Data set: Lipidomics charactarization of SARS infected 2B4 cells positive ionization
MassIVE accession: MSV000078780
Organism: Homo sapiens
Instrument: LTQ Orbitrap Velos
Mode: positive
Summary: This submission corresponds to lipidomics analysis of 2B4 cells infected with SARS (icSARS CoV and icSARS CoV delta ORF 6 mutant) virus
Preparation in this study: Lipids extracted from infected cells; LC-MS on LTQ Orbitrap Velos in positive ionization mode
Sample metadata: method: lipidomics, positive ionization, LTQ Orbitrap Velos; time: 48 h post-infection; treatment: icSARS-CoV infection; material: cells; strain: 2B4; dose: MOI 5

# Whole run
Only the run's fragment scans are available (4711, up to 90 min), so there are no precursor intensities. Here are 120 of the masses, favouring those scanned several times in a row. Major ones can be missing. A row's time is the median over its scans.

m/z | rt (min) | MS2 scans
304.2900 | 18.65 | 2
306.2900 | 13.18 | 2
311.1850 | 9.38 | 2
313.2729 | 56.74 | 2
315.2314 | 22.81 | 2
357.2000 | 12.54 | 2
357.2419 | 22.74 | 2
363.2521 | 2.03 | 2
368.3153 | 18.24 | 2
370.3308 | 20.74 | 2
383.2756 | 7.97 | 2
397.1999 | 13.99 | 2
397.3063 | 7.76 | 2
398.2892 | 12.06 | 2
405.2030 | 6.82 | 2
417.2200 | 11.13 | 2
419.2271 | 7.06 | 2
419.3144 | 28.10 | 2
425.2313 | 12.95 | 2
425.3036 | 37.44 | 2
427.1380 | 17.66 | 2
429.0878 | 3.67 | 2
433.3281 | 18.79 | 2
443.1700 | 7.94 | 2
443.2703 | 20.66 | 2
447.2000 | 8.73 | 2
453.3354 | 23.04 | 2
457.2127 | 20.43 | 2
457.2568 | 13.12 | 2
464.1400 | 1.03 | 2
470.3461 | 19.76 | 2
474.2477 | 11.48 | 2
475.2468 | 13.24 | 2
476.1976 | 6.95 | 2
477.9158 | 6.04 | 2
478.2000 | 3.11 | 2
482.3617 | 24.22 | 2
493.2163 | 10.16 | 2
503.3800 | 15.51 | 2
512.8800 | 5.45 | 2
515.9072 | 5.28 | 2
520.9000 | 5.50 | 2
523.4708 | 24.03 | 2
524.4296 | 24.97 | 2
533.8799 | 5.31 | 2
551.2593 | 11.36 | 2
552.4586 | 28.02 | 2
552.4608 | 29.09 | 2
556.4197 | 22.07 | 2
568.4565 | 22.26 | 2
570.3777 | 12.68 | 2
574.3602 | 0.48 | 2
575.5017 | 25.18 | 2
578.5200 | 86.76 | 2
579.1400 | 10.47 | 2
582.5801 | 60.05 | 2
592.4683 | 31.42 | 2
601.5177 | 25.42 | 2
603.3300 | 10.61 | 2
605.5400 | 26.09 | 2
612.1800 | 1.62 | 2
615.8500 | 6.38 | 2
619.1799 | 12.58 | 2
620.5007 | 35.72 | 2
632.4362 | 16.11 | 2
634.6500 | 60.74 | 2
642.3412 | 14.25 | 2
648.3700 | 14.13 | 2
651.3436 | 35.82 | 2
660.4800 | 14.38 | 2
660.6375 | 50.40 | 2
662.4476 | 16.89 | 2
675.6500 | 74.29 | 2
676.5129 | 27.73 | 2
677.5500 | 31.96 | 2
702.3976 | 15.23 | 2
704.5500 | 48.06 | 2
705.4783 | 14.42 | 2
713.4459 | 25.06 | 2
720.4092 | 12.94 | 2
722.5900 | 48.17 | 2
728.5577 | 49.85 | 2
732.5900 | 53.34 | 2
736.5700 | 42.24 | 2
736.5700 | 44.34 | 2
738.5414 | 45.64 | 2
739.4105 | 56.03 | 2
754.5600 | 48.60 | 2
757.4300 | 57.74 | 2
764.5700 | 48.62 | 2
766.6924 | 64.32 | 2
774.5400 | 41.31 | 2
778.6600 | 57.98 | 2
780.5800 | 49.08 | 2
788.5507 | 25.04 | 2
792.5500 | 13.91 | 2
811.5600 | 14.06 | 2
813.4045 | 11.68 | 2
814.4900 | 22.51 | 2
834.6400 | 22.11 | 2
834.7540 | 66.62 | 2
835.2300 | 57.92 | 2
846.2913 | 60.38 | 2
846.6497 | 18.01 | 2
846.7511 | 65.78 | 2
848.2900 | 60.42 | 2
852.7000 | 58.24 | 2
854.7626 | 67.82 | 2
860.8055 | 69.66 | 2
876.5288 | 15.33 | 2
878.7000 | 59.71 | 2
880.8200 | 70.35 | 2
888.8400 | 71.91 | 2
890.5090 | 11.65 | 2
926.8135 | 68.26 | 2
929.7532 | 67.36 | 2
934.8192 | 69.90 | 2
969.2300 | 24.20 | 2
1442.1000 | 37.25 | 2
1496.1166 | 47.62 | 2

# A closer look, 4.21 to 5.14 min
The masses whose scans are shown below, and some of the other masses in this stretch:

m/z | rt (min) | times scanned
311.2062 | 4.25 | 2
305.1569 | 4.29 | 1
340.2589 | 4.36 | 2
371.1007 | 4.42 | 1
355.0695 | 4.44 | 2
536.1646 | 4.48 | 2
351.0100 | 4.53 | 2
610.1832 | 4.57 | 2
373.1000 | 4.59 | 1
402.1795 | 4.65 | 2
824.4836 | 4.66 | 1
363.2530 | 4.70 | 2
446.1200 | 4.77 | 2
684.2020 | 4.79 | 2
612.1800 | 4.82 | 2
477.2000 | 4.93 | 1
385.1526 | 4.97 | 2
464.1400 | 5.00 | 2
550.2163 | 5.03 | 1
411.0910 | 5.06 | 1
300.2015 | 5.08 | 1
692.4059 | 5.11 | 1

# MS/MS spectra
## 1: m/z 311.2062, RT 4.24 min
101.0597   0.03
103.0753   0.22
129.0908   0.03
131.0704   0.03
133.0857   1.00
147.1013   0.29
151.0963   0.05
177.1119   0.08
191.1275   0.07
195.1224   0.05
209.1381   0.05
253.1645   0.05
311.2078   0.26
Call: C14H31O7+; most likely C14H30O7 as [M+H]+. No structure assigned. (p = 0.89). Class: Organooxygen compounds.
Assigned peaks:
311.2078: C14H31O7+ precursor
253.1645: C11H25O6+ (loss of C3H6O)
209.1381: C9H21O5+
195.1224: C8H19O5+
191.1275: C9H19O4+
177.1119: C8H17O4+
151.0963: C6H15O4+
147.1013: C7H15O3+
133.0857: C6H13O3+
103.0753: C5H11O2+
Possible structures for C14H30O7 [M+H]+ (probability):
COCCOCCOCCOCCOCCOCCOC 24%
OCCCOCCOCCOCCOCCOCCCO 6%
CC(O)COC(C)COCCOCCOCCOCCO (in silico) 3%
CC(O)COCCOCCOCCOCCOCC(C)O (in silico) 3%
something else 64%

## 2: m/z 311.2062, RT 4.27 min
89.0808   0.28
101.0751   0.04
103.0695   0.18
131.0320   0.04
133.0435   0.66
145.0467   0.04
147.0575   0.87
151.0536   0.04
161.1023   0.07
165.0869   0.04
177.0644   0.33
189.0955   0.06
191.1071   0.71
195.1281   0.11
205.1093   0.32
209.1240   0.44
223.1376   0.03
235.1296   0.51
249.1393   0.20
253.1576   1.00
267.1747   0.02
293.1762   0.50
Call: Ion formula probably C14H31O7+. This scan alone may not settle the call. Much of the strong signal is not assigned to this ion.

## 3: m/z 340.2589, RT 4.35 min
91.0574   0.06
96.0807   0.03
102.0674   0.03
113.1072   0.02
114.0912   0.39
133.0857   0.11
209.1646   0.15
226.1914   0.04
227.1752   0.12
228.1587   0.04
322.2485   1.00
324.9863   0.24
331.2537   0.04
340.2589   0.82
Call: C18H34N3O3+; most likely C18H33N3O3 as [M+H]+. No structure assigned. (p = 0.79).
Assigned peaks:
340.2589: C18H34N3O3+ precursor
322.2485: C18H32N3O2+ (loss of H2O)
227.1752: C12H23N2O2+
209.1646: C12H21N2O+
114.0912: C6H12NO+
Possible structures for C18H33N3O3 [M+H]+ (probability):
O=C1CCCCCNC(=O)CCCCCNC(=O)CCCCCN1 49%
1-[4,6-bis(1-hydroxypentyl)-1,3,5-triazin-2-yl]pentan-1-ol, CCCCC(O)c1nc(C(O)CCCC)nc(C(O)CCCC)n1 5%
something else 46%

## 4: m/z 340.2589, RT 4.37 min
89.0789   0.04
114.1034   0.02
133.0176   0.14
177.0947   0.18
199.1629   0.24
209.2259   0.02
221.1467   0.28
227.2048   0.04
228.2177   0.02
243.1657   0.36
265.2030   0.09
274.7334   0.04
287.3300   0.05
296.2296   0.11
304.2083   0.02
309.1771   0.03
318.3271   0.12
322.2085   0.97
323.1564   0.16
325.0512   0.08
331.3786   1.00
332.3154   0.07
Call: Ion formula probably C18H34N3O3+. This scan alone may not settle the call. Much of the strong signal is not assigned to this ion.

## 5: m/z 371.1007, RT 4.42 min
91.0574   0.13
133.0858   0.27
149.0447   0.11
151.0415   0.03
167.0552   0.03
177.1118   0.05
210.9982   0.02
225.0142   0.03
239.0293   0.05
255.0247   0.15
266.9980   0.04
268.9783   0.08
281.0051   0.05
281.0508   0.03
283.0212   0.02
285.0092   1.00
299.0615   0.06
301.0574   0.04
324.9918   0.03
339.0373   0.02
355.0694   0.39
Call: Reads as siloxane background ion. This scan alone may not settle the call. (p = 0.93)

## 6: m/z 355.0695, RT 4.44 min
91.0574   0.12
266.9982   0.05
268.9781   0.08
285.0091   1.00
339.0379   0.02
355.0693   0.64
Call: Reads as siloxane background ion. (p = 0.95)

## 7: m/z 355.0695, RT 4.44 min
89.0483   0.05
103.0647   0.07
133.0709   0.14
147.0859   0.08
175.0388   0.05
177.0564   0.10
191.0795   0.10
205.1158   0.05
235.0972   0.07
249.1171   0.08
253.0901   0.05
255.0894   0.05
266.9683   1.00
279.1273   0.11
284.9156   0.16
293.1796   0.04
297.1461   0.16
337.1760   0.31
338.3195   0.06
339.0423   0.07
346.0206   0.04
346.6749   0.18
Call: Reads as siloxane background ion. This scan alone may not settle the call. (p = 0.93)

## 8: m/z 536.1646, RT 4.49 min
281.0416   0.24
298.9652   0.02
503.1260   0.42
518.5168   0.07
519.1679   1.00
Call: Reads as siloxane background ion. This scan alone may not settle the call. (p = 0.93)

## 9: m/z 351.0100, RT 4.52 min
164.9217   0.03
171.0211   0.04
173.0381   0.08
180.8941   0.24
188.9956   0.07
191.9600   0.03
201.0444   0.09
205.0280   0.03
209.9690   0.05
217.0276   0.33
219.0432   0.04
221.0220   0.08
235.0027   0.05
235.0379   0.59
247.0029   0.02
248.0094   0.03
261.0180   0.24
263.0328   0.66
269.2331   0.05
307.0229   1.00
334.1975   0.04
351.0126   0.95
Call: Likely iron adduct ion: FeC12H16O7Na+. (p = 0.79)

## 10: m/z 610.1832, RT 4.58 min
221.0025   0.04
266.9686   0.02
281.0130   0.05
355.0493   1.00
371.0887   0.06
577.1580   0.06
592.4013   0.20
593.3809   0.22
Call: Reads as siloxane background ion. This scan alone may not settle the call. (p = 0.93)

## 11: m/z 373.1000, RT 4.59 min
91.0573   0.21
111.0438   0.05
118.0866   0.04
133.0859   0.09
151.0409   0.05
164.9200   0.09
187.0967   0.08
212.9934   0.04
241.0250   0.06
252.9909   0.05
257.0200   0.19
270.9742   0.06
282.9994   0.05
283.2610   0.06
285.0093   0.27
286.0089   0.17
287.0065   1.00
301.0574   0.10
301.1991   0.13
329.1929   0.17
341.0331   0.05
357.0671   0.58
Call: Fragments with one fitting formula: 133.0859 C6H13O3+, 111.0438 C6H7O2+. Formula: undetermined. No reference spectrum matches.

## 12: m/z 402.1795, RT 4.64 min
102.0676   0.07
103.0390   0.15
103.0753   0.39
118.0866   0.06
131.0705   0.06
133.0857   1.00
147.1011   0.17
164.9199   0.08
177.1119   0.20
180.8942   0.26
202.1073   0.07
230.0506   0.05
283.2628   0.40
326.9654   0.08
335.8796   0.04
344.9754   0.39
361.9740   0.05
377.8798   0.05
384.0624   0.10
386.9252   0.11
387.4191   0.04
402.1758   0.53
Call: Fragments with one fitting formula: 133.0857 C6H13O3+, 131.0705 C6H11O3+, 118.0866 C5H12NO2+, 103.0753 C5H11O2+, 103.0390 C4H7O3+. Often a marker: 133.0857 (polyethylene glycol unit); isomers are possible. Formula: undetermined. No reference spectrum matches.

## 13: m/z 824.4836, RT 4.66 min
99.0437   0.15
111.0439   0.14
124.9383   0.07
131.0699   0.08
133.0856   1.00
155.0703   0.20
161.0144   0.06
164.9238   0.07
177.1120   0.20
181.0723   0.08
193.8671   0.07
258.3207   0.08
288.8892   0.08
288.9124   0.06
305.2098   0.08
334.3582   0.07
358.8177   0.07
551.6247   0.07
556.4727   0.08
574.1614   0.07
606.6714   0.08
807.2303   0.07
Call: Fragments with one fitting formula: 155.0703 C8H11O3+, 133.0856 C6H13O3+, 111.0439 C6H7O2+. Often a marker: 133.0856 (polyethylene glycol unit); isomers are possible. Formula: undetermined. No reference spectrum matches.

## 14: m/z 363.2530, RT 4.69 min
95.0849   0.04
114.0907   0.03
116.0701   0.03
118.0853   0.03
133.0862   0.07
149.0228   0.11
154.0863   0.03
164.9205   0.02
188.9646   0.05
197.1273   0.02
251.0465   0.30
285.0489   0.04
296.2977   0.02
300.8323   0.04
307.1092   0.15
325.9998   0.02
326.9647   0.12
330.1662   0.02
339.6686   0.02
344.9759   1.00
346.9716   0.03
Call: Ion formula probably C22H35O4+. Much of the strong signal is not assigned to this ion.

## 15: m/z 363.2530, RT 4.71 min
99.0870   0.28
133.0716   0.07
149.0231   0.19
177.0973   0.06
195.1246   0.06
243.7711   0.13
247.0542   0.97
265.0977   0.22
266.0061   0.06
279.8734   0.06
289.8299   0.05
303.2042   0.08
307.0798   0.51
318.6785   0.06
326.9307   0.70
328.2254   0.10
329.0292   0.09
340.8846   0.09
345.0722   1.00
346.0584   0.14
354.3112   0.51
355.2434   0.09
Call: Ion formula probably C22H35O4+. This scan alone may not settle the call. Much of the strong signal is not assigned to this ion.

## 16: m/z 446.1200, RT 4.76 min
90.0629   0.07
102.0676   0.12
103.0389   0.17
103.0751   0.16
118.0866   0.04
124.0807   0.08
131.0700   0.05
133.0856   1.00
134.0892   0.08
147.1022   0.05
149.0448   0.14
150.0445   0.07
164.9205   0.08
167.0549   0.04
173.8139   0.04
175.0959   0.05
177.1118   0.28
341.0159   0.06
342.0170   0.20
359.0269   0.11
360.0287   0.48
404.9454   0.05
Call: Fragments with one fitting formula: 133.0856 C6H13O3+, 131.0700 C6H11O3+, 103.0751 C5H11O2+, 103.0389 C4H7O3+. Often a marker: 133.0856 (polyethylene glycol unit); isomers are possible. Formula: undetermined. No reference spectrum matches.

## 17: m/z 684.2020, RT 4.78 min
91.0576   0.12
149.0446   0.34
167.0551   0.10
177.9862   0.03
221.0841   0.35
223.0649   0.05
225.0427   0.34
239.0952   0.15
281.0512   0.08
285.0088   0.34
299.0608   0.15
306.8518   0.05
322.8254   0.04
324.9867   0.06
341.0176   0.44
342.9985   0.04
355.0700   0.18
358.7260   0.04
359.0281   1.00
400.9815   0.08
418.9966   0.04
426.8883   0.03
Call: Reads as siloxane background ion. (p = 0.95)

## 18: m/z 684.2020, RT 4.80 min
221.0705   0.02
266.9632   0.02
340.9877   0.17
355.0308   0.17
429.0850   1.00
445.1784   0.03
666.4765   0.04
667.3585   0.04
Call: Reads as siloxane background ion. This scan alone may not settle the call. (p = 0.93)

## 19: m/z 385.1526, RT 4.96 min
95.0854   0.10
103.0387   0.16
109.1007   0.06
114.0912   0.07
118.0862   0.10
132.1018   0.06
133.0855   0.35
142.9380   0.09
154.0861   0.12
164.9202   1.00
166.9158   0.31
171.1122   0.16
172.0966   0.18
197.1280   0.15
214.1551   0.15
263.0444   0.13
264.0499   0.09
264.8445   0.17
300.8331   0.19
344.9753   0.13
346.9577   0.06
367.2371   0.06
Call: Fragments with one fitting formula: 172.0966 C8H14NO3+, 154.0861 C8H12NO2+, 132.1018 C6H14NO2+, 118.0862 C5H12NO2+, 114.0912 C6H12NO+, 109.1007 C8H13+, 103.0387 C4H7O3+, 95.0854 C7H11+. Formula: undetermined. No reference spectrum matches.

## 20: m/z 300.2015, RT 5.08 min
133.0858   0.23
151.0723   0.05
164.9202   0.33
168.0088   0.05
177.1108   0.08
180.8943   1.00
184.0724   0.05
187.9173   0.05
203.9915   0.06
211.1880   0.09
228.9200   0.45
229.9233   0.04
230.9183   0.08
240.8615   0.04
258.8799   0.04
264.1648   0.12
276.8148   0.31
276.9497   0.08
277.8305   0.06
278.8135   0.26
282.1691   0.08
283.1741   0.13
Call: Ion formula probably C12H30NO7+. This scan alone may not settle the call. Much of the strong signal is not assigned to this ion.

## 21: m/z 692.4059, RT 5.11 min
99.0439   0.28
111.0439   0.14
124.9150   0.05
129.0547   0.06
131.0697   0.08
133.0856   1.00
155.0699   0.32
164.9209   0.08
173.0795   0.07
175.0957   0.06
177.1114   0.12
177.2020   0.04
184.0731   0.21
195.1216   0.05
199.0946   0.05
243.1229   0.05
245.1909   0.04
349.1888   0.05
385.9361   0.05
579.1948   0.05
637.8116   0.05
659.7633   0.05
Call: Ion formula probably C30H62NO16+. (p = 0.52).
Assigned peaks:
243.1229: C12H19O5+
195.1216: C8H19O5+
177.1114: C8H17O4+
175.0957: C8H15O4+
155.0699: C8H11O3+
133.0856: C6H13O3+
131.0697: C6H11O3+
129.0547: C6H9O3+
111.0439: C6H7O2+
99.0439: C5H7O2+

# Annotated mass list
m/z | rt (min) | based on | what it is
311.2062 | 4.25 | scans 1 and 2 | probably C14H30O7 [M+H]+
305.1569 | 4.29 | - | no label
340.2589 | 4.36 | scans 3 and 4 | probably C18H33N3O3 [M+H]+
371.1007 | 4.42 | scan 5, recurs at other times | probably a siloxane background ion (perhaps background, or a peak's tail)
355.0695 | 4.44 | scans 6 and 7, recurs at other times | probably a siloxane background ion (perhaps background, or a peak's tail)
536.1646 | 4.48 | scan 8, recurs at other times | probably a siloxane background ion (perhaps background, or a peak's tail)
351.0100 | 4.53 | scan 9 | probably an iron adduct ion
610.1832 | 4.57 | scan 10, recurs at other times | probably a siloxane background ion (perhaps background, or a peak's tail)
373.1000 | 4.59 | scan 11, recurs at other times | no label (perhaps background, or a peak's tail)
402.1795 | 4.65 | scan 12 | no label
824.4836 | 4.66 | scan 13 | no label
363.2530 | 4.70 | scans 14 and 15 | tentatively C22H35O4+ (the spectrum may be mixed)
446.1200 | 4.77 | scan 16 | no label
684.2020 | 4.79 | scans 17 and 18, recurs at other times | probably a siloxane background ion (perhaps background, or a peak's tail)
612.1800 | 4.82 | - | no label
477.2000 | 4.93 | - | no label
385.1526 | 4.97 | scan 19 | no label
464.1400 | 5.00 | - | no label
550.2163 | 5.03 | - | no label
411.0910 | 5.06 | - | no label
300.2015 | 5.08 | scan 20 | tentatively C12H30NO7+ (the spectrum may be mixed)
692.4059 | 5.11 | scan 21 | tentatively C30H62NO16+